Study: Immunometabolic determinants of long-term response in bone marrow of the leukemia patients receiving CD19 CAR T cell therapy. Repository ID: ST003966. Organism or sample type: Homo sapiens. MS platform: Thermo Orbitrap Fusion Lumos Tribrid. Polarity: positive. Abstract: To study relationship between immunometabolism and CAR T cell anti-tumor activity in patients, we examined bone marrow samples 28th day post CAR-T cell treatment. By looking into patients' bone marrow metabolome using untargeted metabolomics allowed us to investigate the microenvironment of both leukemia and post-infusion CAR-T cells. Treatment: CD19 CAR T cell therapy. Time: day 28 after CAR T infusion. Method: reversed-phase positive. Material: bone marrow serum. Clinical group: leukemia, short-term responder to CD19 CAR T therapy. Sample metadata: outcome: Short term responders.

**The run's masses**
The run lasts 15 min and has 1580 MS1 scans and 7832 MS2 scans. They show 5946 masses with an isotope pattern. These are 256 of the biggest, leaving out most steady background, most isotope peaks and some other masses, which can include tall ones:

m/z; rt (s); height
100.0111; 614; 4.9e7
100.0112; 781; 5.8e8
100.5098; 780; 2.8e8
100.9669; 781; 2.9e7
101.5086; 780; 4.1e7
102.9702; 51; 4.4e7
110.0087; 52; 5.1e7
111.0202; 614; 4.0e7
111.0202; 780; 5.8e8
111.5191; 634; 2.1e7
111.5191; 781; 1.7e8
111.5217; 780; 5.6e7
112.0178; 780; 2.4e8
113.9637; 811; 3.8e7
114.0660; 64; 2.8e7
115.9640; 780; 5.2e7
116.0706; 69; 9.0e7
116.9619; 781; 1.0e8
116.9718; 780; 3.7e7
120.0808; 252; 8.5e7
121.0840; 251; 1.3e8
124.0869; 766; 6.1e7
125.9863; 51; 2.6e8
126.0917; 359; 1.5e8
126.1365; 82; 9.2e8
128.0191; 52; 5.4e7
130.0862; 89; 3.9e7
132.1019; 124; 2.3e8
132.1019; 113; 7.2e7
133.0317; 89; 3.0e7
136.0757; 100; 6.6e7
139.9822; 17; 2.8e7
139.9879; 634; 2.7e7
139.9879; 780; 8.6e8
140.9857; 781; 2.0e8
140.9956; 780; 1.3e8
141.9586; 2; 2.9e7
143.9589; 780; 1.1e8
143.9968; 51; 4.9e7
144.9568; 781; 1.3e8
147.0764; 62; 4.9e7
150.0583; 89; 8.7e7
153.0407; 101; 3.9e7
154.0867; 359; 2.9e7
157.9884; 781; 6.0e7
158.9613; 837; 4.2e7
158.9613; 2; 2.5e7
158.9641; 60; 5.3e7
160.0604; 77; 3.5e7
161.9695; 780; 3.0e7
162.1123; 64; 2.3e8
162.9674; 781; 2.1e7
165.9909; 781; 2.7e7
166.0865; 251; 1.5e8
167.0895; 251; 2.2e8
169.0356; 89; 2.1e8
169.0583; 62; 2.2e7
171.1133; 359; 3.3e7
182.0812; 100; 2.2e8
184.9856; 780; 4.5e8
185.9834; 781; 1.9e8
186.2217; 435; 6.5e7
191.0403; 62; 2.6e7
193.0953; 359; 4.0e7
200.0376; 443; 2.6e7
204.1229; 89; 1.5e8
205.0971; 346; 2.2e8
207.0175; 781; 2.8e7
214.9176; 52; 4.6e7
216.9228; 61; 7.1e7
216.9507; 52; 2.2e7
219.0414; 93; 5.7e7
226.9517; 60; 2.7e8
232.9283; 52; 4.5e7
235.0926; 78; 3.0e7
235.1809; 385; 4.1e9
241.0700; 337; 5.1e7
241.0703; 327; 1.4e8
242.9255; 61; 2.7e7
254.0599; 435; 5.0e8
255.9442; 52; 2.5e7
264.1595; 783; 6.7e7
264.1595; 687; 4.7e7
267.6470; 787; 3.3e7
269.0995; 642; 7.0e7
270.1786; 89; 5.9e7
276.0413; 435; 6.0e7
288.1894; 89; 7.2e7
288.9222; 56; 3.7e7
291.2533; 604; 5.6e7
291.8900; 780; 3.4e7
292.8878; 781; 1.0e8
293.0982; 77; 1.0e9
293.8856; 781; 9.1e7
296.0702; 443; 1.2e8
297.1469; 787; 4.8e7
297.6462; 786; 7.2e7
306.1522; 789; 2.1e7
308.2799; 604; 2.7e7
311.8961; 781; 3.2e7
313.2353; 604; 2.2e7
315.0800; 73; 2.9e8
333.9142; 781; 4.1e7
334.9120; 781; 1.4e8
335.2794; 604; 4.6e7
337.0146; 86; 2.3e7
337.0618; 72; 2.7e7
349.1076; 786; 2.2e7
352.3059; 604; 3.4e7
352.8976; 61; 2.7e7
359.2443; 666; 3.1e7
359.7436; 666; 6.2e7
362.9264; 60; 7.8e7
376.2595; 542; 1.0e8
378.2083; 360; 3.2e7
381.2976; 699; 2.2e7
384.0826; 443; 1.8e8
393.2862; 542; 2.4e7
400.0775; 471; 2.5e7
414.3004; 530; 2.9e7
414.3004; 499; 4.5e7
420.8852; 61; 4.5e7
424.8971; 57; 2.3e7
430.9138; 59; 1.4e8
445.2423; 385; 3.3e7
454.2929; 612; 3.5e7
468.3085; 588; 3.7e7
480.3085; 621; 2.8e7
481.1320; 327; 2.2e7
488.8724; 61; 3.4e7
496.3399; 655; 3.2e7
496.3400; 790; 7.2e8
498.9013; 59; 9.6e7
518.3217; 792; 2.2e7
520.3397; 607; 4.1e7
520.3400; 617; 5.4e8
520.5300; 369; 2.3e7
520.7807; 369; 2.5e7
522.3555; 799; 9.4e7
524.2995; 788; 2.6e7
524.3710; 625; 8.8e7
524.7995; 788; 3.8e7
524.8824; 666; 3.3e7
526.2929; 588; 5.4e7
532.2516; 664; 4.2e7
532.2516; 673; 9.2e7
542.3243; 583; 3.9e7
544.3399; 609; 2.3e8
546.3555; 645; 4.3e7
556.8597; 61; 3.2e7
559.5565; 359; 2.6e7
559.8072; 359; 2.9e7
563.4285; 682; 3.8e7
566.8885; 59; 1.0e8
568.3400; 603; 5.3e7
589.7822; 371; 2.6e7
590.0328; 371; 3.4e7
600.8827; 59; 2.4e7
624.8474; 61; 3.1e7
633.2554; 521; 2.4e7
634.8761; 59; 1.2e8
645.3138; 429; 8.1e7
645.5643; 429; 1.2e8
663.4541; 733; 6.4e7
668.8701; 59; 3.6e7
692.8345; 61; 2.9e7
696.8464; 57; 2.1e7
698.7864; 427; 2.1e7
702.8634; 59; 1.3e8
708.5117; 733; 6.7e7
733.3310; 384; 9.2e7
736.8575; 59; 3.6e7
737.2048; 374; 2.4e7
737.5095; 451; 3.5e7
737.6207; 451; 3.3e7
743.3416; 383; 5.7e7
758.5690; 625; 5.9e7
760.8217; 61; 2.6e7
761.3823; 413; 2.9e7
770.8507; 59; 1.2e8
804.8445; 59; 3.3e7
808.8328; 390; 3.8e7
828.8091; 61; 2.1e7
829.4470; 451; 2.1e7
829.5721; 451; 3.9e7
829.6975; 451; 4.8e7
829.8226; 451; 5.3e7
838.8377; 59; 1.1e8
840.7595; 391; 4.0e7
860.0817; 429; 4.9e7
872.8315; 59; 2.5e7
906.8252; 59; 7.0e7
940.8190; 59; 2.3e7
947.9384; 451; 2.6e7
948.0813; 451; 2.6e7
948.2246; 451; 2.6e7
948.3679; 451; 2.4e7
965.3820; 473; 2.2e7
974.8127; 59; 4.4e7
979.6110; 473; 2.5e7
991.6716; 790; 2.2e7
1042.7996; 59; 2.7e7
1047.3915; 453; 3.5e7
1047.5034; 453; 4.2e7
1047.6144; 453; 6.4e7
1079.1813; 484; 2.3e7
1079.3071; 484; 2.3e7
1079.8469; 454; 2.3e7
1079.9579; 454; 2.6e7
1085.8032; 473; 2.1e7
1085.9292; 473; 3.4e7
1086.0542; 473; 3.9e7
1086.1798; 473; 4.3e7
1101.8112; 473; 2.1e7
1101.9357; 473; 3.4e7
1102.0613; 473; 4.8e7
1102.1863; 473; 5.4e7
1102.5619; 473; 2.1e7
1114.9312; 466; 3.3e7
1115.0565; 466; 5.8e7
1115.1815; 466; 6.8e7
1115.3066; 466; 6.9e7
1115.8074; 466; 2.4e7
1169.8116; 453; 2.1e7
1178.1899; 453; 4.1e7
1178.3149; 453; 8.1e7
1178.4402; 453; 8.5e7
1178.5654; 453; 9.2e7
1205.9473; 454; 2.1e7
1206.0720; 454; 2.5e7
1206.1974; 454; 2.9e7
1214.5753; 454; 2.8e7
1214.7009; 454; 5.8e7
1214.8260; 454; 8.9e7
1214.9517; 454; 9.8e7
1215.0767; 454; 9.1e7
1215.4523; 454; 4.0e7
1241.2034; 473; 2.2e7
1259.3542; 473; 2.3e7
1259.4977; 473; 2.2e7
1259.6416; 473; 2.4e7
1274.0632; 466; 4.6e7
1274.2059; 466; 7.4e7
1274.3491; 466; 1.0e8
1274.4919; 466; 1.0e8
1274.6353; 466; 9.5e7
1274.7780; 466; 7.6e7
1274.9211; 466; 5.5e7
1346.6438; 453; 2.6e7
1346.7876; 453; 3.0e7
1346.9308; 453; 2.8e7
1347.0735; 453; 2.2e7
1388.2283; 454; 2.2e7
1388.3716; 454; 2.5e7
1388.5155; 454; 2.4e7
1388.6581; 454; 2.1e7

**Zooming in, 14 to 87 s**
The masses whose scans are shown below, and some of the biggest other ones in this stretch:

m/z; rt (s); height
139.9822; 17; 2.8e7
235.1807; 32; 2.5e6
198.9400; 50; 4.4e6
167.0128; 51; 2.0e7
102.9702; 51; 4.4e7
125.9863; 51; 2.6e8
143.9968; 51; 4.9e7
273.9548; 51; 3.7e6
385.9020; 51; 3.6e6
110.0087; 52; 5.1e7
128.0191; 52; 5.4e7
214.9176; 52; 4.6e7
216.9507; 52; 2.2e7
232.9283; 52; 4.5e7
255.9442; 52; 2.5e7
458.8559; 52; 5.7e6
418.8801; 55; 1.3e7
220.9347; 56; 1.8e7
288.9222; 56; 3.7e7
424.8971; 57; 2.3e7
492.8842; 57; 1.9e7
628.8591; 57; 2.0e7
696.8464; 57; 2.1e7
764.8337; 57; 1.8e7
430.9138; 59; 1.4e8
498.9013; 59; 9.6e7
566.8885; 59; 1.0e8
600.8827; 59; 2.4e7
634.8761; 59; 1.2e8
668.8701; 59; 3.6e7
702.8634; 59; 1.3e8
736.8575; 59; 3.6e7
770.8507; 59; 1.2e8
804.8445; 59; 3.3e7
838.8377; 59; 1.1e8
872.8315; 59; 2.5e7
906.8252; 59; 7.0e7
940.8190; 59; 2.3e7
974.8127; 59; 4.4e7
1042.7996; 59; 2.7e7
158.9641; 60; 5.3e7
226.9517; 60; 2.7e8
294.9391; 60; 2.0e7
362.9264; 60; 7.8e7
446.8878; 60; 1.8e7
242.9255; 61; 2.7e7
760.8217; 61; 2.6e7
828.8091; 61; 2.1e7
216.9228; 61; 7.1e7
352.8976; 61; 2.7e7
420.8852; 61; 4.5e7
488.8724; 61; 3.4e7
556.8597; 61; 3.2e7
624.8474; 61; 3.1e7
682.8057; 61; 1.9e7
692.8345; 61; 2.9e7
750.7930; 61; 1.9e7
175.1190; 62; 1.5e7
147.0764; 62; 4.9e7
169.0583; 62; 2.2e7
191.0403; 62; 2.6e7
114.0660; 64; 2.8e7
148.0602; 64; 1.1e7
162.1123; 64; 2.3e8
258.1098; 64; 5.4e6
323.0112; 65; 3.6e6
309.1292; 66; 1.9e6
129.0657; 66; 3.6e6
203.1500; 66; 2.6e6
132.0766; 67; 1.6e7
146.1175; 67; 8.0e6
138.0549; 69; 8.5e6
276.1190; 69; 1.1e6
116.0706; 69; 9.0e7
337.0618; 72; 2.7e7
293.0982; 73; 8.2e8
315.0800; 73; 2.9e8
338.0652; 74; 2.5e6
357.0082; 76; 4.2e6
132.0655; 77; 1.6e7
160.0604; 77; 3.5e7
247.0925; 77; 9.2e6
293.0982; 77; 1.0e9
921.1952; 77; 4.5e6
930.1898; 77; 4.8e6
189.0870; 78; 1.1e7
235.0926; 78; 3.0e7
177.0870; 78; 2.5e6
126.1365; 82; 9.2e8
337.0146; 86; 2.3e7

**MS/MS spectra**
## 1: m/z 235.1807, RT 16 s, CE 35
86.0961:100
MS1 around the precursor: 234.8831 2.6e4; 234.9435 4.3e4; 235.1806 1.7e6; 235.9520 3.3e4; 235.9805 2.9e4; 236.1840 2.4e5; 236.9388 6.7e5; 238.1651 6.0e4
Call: Likely formula C14H22N2O ([M+H]+, ion C14H23N2O+).
Assigned peaks:
86.0961 C5H12N+

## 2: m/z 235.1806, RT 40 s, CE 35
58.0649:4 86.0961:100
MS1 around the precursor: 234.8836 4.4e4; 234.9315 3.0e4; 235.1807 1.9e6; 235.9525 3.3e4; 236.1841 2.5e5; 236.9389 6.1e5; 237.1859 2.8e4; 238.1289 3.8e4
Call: Likely formula C14H22N2O ([M+H]+, ion C14H23N2O+).
Assigned peaks:
86.0961 C5H12N+
58.0649 C3H8N+

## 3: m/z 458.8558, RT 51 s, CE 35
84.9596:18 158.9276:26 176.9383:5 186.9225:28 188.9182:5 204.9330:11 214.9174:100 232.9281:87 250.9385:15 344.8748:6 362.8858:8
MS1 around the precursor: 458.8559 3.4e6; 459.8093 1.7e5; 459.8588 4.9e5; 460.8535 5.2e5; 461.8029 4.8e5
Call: Likely inorganic or metal-containing ion.

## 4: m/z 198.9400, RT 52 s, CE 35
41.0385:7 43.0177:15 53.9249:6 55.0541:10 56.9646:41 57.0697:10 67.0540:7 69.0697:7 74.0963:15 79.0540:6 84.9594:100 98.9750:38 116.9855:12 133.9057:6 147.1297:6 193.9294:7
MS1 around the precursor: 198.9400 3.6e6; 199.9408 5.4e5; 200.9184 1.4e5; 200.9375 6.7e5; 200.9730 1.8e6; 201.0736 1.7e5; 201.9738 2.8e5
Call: No annotation.

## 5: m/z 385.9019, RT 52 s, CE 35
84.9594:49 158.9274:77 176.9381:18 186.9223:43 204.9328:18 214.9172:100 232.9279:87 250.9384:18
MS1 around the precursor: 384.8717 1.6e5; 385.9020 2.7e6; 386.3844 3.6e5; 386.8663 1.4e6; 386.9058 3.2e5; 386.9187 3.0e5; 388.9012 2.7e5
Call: Likely inorganic or metal-containing ion.

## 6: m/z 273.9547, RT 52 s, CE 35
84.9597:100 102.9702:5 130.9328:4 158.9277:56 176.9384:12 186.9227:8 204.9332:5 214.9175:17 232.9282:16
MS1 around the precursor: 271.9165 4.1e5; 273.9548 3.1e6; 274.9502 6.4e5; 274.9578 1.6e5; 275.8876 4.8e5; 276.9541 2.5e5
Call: Likely inorganic or metal-containing ion.

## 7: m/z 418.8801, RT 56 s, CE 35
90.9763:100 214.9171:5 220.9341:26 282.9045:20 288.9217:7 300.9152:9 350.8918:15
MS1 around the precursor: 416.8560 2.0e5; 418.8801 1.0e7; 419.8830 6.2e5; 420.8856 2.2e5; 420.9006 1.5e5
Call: Likely inorganic or metal-containing ion.

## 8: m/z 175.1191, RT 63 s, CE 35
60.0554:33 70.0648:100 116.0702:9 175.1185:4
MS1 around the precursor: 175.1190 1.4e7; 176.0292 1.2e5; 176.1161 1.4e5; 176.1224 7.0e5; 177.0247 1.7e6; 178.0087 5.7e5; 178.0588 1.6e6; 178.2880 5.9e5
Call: C6H14N4O2, seen as [M+H]+. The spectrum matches Arginine, N=C(N)NCCCC(N)C(=O)O (MSI level 2).
Assigned peaks:
175.1185 precursor
116.0702 C5H10NO2+ (piece *CCCC(N)C(=O)O)
70.0648 C4H8N+

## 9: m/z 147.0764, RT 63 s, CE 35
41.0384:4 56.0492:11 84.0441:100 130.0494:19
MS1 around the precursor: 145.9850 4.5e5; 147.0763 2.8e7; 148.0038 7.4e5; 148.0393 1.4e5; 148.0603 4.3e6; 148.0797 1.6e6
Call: C5H10N2O3, seen as [M+H]+. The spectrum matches Glutamine, N=C(O)CCC(N)C(=O)O (MSI level 2). Stereochemistry is not determined.
Assigned peaks:
130.0494 C5H8NO3+ loss of NH3
84.0441 C4H6NO+ loss of CH5NO2
56.0492 C3H6N+ loss of C2H5NO3

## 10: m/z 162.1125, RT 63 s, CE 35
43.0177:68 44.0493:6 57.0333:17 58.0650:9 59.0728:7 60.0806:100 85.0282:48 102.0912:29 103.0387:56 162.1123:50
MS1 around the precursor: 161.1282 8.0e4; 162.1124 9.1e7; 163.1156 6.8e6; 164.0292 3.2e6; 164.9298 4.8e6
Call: Composition C7H16NO3+; not identified further.
Assigned peaks:
162.1123 precursor
103.0387 C4H7O3+ loss of C3H9N
102.0912 C5H12NO+ loss of C2H4O2
85.0282 C4H5O2+
60.0806 C3H10N+
58.0650 C3H8N+
57.0333 C3H5O+
44.0493 C2H6N+
43.0177 C2H3O+

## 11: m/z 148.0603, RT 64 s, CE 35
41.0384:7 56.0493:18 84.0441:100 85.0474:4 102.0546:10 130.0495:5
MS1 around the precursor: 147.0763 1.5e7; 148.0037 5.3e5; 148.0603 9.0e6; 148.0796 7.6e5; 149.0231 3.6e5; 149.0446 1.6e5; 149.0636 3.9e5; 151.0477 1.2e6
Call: [M+H]+ of glutamic acid (C5H9NO4); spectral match. NC(CCC(=O)O)C(=O)O Isomers are not excluded.
Assigned peaks:
102.0546 C4H8NO2+ loss of CH2O2
84.0441 C4H6NO+ loss of CH2O2 + H2O
56.0493 C3H6N+ loss of C2H4O4
41.0384 C3H5+

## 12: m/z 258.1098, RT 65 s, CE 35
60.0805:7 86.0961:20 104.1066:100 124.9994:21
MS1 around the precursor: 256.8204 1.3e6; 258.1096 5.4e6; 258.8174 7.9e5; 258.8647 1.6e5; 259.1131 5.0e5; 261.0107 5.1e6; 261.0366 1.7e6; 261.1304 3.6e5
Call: Composition C8H21NO6P+; not identified further.
Assigned peaks:
124.9994 C2H6O4P+
104.1066 C5H14NO+
86.0961 C5H12N+
60.0805 C3H10N+

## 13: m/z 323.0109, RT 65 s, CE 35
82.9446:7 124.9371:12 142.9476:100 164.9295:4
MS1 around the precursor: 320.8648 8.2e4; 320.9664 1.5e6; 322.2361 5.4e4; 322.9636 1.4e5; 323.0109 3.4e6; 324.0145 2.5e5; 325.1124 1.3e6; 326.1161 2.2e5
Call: Likely inorganic or metal-containing ion.

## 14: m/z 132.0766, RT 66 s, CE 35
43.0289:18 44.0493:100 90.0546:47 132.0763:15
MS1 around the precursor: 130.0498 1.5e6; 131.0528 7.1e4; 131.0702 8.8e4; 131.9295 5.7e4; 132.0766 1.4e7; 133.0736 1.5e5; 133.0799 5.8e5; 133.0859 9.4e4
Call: Level 2: Creatine | C4H9N3O2 | [M+H]+ | CN(CC(=O)O)C(=N)N Stereochemistry is not determined.
Assigned peaks:
132.0763 precursor
90.0546 C3H8NO2+ loss of CH2N2
44.0493 C2H6N+ loss of C2H4N2O2

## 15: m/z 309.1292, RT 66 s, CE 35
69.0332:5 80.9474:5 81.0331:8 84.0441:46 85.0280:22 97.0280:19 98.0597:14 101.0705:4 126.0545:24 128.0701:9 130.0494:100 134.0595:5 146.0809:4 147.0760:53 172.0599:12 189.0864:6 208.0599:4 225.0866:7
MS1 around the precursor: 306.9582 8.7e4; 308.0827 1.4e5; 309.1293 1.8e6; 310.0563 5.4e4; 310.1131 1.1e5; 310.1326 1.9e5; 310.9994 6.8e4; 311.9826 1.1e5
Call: Likely formula C11H20N2O8 ([M+H]+, ion C11H21N2O8+). Class: Carboxylic acids and derivatives.
Structure candidates for C11H20N2O8 [M+H]+, most likely first:
12% NC(=O)CCC(NCC1(O)OCC(O)C(O)C1O)C(=O)O
10% NC(=O)CCC(NCC(=O)C(O)C(O)C(O)CO)C(=O)O
9% NC(=O)CCC(NC(C=O)C(O)C(O)C(O)CO)C(=O)O (in silico)
5% NC(=O)CCC(NC1OC(CO)C(O)C(O)C1O)C(=O)O
64% other
Assigned peaks:
225.0866 C10H13N2O4+
208.0599 C10H10NO4+
189.0864 C7H13N2O4+
172.0599 C7H10NO4+
147.0760 C5H11N2O3+
146.0809 C6H12NO3+
134.0595 C8H8NO+
130.0494 C5H8NO3+
128.0701 C6H10NO2+
126.0545 C6H8NO2+
101.0705 C4H9N2O+
98.0597 C5H8NO+
97.0280 C5H5O2+
85.0280 C4H5O2+
84.0441 C4H6NO+
81.0331 C5H5O+
69.0332 C4H5O+

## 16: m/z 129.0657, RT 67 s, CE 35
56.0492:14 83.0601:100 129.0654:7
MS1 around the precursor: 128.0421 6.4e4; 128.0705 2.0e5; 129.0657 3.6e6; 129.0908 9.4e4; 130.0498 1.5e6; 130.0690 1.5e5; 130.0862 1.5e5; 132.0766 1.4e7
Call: Composition C5H9N2O2+; not identified further.
Assigned peaks:
129.0654 precursor
83.0601 C4H7N2+ loss of CH2O2
56.0492 C3H6N+ loss of C2H3NO2

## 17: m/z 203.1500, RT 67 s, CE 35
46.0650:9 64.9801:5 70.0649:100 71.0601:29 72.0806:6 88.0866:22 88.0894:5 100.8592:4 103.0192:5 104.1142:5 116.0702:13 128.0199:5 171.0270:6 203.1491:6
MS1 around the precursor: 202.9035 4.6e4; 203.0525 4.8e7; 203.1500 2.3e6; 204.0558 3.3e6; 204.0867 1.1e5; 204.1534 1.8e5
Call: Likely formula C8H18N4O2 ([M+H]+, ion C8H19N4O2+).
Assigned peaks:
203.1491 precursor
116.0702 C5H10NO2+ loss of C3H9N3
88.0866 C3H10N3+
72.0806 C4H10N+
71.0601 C3H7N2+
70.0649 C4H8N+
46.0650 C2H8N+

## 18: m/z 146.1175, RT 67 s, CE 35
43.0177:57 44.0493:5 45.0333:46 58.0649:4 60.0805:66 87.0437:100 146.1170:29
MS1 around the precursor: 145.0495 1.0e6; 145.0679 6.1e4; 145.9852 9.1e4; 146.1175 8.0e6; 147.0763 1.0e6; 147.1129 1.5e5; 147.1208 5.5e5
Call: Likely formula C7H16NO2 ([M]+, ion C7H16NO2+).
Structure candidates for C7H16NO2 [M]+, most likely first:
31% Deoxycarnitine, C[N+](C)(C)CCCC(=O)O
10% Acetylcholine, CC(=O)OCC[N+](C)(C)C
59% other
Assigned peaks:
146.1170 precursor
87.0437 C4H7O2+ loss of C3H9N
60.0805 C3H10N+ loss of C4H6O2
58.0649 C3H8N+ loss of C4H8O2
45.0333 C2H5O+
44.0493 C2H6N+
43.0177 C2H3O+

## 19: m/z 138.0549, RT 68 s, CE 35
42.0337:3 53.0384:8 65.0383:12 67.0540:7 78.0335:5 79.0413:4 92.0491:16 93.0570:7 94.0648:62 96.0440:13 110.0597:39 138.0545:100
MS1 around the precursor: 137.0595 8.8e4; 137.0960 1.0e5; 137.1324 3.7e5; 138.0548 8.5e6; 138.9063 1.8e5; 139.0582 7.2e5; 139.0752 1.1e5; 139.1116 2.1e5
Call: Composition C7H8NO2+; not identified further. Class: Pyridines and derivatives.
Assigned peaks:
138.0545 precursor
110.0597 C6H8NO+ loss of CO
96.0440 C5H6NO+ loss of C2H2O
94.0648 C6H8N+ loss of CO2
93.0570 C6H7N+•
92.0491 C6H6N+ loss of CH2O2
78.0335 C5H4N+ loss of C2H4O2
67.0540 C5H7+ loss of C2HNO2
65.0383 C5H5+ loss of C2H3NO2
53.0384 C4H5+ loss of C3H3NO2
42.0337 C2H4N+ loss of C5H4O2

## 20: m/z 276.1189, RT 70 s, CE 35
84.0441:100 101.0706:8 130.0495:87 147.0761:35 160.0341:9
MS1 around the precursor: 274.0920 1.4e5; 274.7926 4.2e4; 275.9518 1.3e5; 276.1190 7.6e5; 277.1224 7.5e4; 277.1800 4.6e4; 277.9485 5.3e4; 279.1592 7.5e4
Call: Composition C10H18N3O6+; not identified further. Class: Carboxylic acids and derivatives.
Assigned peaks:
160.0341 C4H6N3O4+
147.0761 C5H11N2O3+
130.0495 C5H8NO3+
101.0706 C4H9N2O+
84.0441 C4H6NO+

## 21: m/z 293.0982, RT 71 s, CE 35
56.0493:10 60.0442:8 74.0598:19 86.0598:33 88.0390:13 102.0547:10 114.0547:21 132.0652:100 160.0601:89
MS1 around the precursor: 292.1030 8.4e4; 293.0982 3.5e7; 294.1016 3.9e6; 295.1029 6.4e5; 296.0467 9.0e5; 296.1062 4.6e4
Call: Putatively EDTA (C10H16N2O8, [M+H]+): O=C(O)CN(CCN(CC(=O)O)CC(=O)O)CC(=O)O.
Assigned peaks:
160.0601 C6H10NO4+ (piece *CCN(CC(=O)O)CC(=O)O)
132.0652 C5H10NO3+
114.0547 C5H8NO2+
102.0547 C4H8NO2+
88.0390 C3H6NO2+
86.0598 C4H8NO+
74.0598 C3H8NO+
60.0442 C2H6NO+
56.0493 C3H6N+

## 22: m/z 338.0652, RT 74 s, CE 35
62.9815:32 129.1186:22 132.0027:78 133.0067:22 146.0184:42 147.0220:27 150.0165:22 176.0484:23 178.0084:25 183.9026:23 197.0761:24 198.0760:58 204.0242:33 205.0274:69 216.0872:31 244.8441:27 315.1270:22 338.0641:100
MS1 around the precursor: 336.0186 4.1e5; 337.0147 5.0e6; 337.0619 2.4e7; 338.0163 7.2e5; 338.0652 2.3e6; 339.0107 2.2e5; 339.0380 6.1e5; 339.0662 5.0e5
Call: Not annotated.

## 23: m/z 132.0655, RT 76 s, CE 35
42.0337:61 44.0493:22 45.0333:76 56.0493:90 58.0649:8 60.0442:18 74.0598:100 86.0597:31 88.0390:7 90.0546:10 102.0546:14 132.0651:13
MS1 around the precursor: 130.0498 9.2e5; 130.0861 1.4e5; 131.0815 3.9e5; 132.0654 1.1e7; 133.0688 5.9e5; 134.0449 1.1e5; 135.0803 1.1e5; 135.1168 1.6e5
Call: Composition C5H10NO3+; not identified further.
Assigned peaks:
132.0651 precursor
102.0546 C4H8NO2+ loss of CH2O
90.0546 C3H8NO2+ loss of C2H2O
88.0390 C3H6NO2+ loss of C2H4O
86.0597 C4H8NO+ loss of CH2O2
74.0598 C3H8NO+ loss of C2H2O2
60.0442 C2H6NO+ loss of C3H4O2
58.0649 C3H8N+ loss of C2H2O3
56.0493 C3H6N+ loss of C2H4O3
45.0333 C2H5O+ loss of C3H5NO2
44.0493 C2H6N+ loss of C3H4O3
42.0337 C2H4N+ loss of C3H6O3

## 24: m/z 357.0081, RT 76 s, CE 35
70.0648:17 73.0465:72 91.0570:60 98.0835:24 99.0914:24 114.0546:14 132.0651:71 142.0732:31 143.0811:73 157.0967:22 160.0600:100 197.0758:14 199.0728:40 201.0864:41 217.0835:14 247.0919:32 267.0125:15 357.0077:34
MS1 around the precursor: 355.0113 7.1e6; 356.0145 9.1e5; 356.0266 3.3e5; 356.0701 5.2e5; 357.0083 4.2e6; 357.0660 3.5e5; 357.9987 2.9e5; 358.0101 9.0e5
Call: By mass alone: 143.0811 C6H11N2O2+, 132.0651 C5H10NO3+, 114.0546 C5H8NO2+, 99.0914 C5H11N2+, 70.0648 C4H8N+.

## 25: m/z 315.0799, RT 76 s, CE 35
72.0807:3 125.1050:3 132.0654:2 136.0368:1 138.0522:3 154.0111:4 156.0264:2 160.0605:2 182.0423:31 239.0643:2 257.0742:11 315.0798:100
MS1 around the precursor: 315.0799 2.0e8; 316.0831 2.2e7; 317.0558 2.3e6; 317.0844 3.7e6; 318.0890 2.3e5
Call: Comes out with scan 21, and together they fit one molecule, C10H16N2O8, as [M+H]+ there and [M+Na]+ here. Level 2: EDTA | C10H16N2O8 | [M+Na]+ | C(CN(CC(=O)O)CC(=O)O)N(CC(=O)O)CC(=O)O.
Assigned peaks:
315.0798 precursor
257.0742 C8H14N2NaO6+ loss of C2H2O2
182.0423 C6H9NNaO4+
156.0264 C4H7NNaO4+
154.0111 C4H5NNaO4+
138.0522 C5H9NNaO2+
72.0807 C4H10N+

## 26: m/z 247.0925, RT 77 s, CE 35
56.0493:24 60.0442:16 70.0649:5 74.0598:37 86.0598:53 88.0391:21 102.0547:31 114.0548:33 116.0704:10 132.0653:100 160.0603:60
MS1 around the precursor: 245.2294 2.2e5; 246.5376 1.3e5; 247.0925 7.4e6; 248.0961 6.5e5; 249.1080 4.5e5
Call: Composition C9H15N2O6+; not identified further.
Assigned peaks:
160.0603 C6H10NO4+ loss of C3H5NO2
132.0653 C5H10NO3+
116.0704 C5H10NO2+
114.0548 C5H8NO2+
102.0547 C4H8NO2+
88.0391 C3H6NO2+
86.0598 C4H8NO+
74.0598 C3H8NO+
70.0649 C4H8N+
60.0442 C2H6NO+
56.0493 C3H6N+

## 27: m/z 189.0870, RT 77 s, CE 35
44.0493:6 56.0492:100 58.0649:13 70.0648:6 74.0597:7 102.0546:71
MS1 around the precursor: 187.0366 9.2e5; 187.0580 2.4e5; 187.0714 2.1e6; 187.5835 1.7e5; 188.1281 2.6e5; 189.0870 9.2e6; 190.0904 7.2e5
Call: Likely formula C7H12N2O4 ([M+H]+, ion C7H13N2O4+).
Structure candidates for C7H12N2O4 [M+H]+, most likely first:
28% 2-[3-(carboxymethyl)imidazolidin-1-yl]acetic acid, O=C(O)CN1CCN(CC(=O)O)C1
72% other
Assigned peaks:
102.0546 C4H8NO2+ loss of C3H5NO2
74.0597 C3H8NO+
70.0648 C4H8N+
58.0649 C3H8N+
56.0492 C3H6N+
44.0493 C2H6N+

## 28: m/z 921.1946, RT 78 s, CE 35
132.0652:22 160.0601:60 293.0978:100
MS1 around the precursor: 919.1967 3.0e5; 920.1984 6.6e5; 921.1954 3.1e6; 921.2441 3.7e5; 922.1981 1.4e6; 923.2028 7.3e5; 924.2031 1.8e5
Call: By mass alone: 160.0601 C6H10NO4+, 132.0652 C5H10NO3+.

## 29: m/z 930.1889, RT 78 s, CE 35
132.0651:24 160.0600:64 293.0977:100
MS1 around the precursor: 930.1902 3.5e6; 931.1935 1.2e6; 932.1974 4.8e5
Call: By mass alone: 160.0600 C6H10NO4+, 132.0651 C5H10NO3+.

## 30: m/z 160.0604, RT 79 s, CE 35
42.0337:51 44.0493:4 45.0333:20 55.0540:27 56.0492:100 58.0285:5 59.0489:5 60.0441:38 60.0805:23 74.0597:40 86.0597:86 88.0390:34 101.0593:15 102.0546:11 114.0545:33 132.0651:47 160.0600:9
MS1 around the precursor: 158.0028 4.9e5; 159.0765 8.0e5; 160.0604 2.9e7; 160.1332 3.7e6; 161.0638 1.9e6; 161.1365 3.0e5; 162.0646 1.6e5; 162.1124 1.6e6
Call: Composition C6H10NO4+; not identified further. Possibly formed in the source.
Assigned peaks:
160.0600 precursor
132.0651 C5H10NO3+ loss of CO
114.0545 C5H8NO2+ loss of CH2O2
102.0546 C4H8NO2+ loss of C2H2O2
101.0593 C5H9O2+ loss of CHNO2
88.0390 C3H6NO2+ loss of C3H4O2
86.0597 C4H8NO+ loss of C2H2O3
74.0597 C3H8NO+ loss of C3H2O3
60.0805 C3H10N+ loss of C3O4
60.0441 C2H6NO+
59.0489 C3H7O+
58.0285 C2H4NO+
56.0492 C3H6N+
55.0540 C4H7+
45.0333 C2H5O+
44.0493 C2H6N+
42.0337 C2H4N+

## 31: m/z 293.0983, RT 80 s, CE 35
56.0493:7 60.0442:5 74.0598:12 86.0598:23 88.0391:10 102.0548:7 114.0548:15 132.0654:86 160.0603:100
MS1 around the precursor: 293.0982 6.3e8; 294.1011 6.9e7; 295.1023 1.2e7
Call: [M+H]+ of EDTA (C10H16N2O8); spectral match. O=C(O)CN(CCN(CC(=O)O)CC(=O)O)CC(=O)O No standard was run, so an isomer is possible.
Assigned peaks:
160.0603 C6H10NO4+ (piece *CCN(CC(=O)O)CC(=O)O)
132.0654 C5H10NO3+
114.0548 C5H8NO2+
102.0548 C4H8NO2+
88.0391 C3H6NO2+
86.0598 C4H8NO+
74.0598 C3H8NO+
60.0442 C2H6NO+
56.0493 C3H6N+

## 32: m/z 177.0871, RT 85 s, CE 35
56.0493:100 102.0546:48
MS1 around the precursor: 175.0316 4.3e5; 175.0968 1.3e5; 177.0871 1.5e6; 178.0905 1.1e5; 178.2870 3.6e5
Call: [M+H]+ of C6H12N2O4, probably Ethylenediaminediacetic acid, O=C(O)CNCCNCC(=O)O.
Structure candidates for C6H12N2O4 [M+H]+, most likely first:
80% Ethylenediaminediacetic acid, O=C(O)CNCCNCC(=O)O
20% other
Assigned peaks:
102.0546 C4H8NO2+ (piece *CCNCC(=O)O)
56.0493 C3H6N+

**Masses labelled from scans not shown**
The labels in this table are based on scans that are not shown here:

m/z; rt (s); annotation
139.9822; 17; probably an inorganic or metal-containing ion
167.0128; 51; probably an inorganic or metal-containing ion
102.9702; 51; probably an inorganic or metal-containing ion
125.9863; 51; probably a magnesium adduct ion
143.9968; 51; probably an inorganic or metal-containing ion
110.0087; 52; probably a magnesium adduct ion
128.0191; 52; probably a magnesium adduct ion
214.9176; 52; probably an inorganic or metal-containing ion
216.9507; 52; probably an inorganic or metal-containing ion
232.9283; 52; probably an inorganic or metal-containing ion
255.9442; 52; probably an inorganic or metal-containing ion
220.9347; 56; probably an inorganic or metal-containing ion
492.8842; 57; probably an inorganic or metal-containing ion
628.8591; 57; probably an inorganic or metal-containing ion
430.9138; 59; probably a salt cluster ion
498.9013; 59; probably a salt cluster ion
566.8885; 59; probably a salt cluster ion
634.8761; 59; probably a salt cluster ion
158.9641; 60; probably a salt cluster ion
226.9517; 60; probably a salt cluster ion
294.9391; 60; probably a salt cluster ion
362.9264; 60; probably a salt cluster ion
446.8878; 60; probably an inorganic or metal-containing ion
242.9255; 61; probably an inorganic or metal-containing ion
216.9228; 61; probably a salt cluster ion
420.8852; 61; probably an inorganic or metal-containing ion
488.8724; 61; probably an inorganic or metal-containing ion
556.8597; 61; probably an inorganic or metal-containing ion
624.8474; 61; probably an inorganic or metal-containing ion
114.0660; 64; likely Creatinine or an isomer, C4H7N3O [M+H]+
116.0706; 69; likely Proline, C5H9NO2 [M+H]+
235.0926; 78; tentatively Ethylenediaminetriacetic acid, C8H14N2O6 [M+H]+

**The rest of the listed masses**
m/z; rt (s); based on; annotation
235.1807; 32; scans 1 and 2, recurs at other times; probably C14H22N2O [M+H]+ (perhaps background, or a peak's tail)
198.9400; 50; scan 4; unlabelled
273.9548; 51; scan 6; probably an inorganic or metal-containing ion
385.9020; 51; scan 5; probably an inorganic or metal-containing ion
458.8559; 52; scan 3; probably an inorganic or metal-containing ion
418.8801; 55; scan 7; probably an inorganic or metal-containing ion
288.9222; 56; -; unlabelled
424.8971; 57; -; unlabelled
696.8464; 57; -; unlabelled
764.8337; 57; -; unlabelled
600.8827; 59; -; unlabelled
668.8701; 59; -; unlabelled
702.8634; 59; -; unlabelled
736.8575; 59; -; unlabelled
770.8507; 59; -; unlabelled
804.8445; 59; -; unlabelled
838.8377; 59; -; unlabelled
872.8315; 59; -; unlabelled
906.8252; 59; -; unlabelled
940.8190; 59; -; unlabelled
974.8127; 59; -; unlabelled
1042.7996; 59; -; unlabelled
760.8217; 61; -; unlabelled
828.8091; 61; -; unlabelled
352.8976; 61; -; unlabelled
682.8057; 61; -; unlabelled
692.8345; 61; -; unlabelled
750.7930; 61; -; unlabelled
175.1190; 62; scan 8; putatively Arginine, C6H14N4O2 [M+H]+
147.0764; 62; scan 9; putatively Glutamine, C5H10N2O3 [M+H]+
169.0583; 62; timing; probably [M+Na]+ of the molecule that gives 147.0764 (putatively Glutamine)
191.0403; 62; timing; probably [M+2Na-H]+ of the molecule that gives 147.0764 (putatively Glutamine)
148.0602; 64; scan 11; putatively glutamic acid, C5H9NO4 [M+H]+
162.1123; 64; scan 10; C7H16NO3+
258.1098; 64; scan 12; C8H21NO6P+
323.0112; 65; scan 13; probably an inorganic or metal-containing ion
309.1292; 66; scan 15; probably C11H20N2O8 [M+H]+
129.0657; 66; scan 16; C5H9N2O2+
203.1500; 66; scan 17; probably C8H18N4O2 [M+H]+
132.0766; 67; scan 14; putatively Creatine, C4H9N3O2 [M+H]+
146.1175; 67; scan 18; probably C7H16NO2 [M]+
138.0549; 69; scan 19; C7H8NO2+
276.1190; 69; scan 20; C10H18N3O6+
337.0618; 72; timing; probably [M+2Na-H]+ of the molecule that gives 293.0982 (putatively EDTA), usually a lab contaminant
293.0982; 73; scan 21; putatively EDTA, C10H16N2O8 [M+H]+, usually a lab contaminant
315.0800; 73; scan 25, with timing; probably [M+Na]+ of the molecule that gives 293.0982 (putatively EDTA), usually a lab contaminant
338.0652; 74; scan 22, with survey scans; probably an isotope peak of 337.0618
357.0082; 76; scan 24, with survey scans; probably an isotope peak of 355.0113
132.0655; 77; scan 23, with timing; C5H10NO3+, probably an in-source fragment of the molecule that gives 293.0982 (putatively EDTA), usually a lab contaminant
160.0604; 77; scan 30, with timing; C6H10NO4+, probably an in-source fragment of the molecule that gives 293.0982 (putatively EDTA), usually a lab contaminant
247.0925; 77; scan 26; C9H15N2O6+
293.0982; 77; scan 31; putatively EDTA, C10H16N2O8 [M+H]+, usually a lab contaminant
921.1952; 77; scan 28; unlabelled
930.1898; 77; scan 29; unlabelled
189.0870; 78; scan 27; probably C7H12N2O4 [M+H]+
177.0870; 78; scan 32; likely Ethylenediaminediacetic acid, C6H12N2O4 [M+H]+
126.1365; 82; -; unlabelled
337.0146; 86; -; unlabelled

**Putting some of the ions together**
- At 62 s, 3 masses probably come from one molecule, putatively Glutamine (C5H10N2O3): 147.0764 [M+H]+, 169.0583 [M+Na]+ and 191.0403 [M+2Na-H]+.
- At 73 s, 3 masses probably come from one molecule, putatively EDTA (C10H16N2O8), usually a lab contaminant: 293.0982 [M+H]+, 315.0800 [M+Na]+ and 337.0618 [M+2Na-H]+.
- At 77 s, 3 masses probably come from one molecule, putatively EDTA (C10H16N2O8), usually a lab contaminant: 293.0982 [M+H]+, 132.0655 fragment and 160.0604 fragment.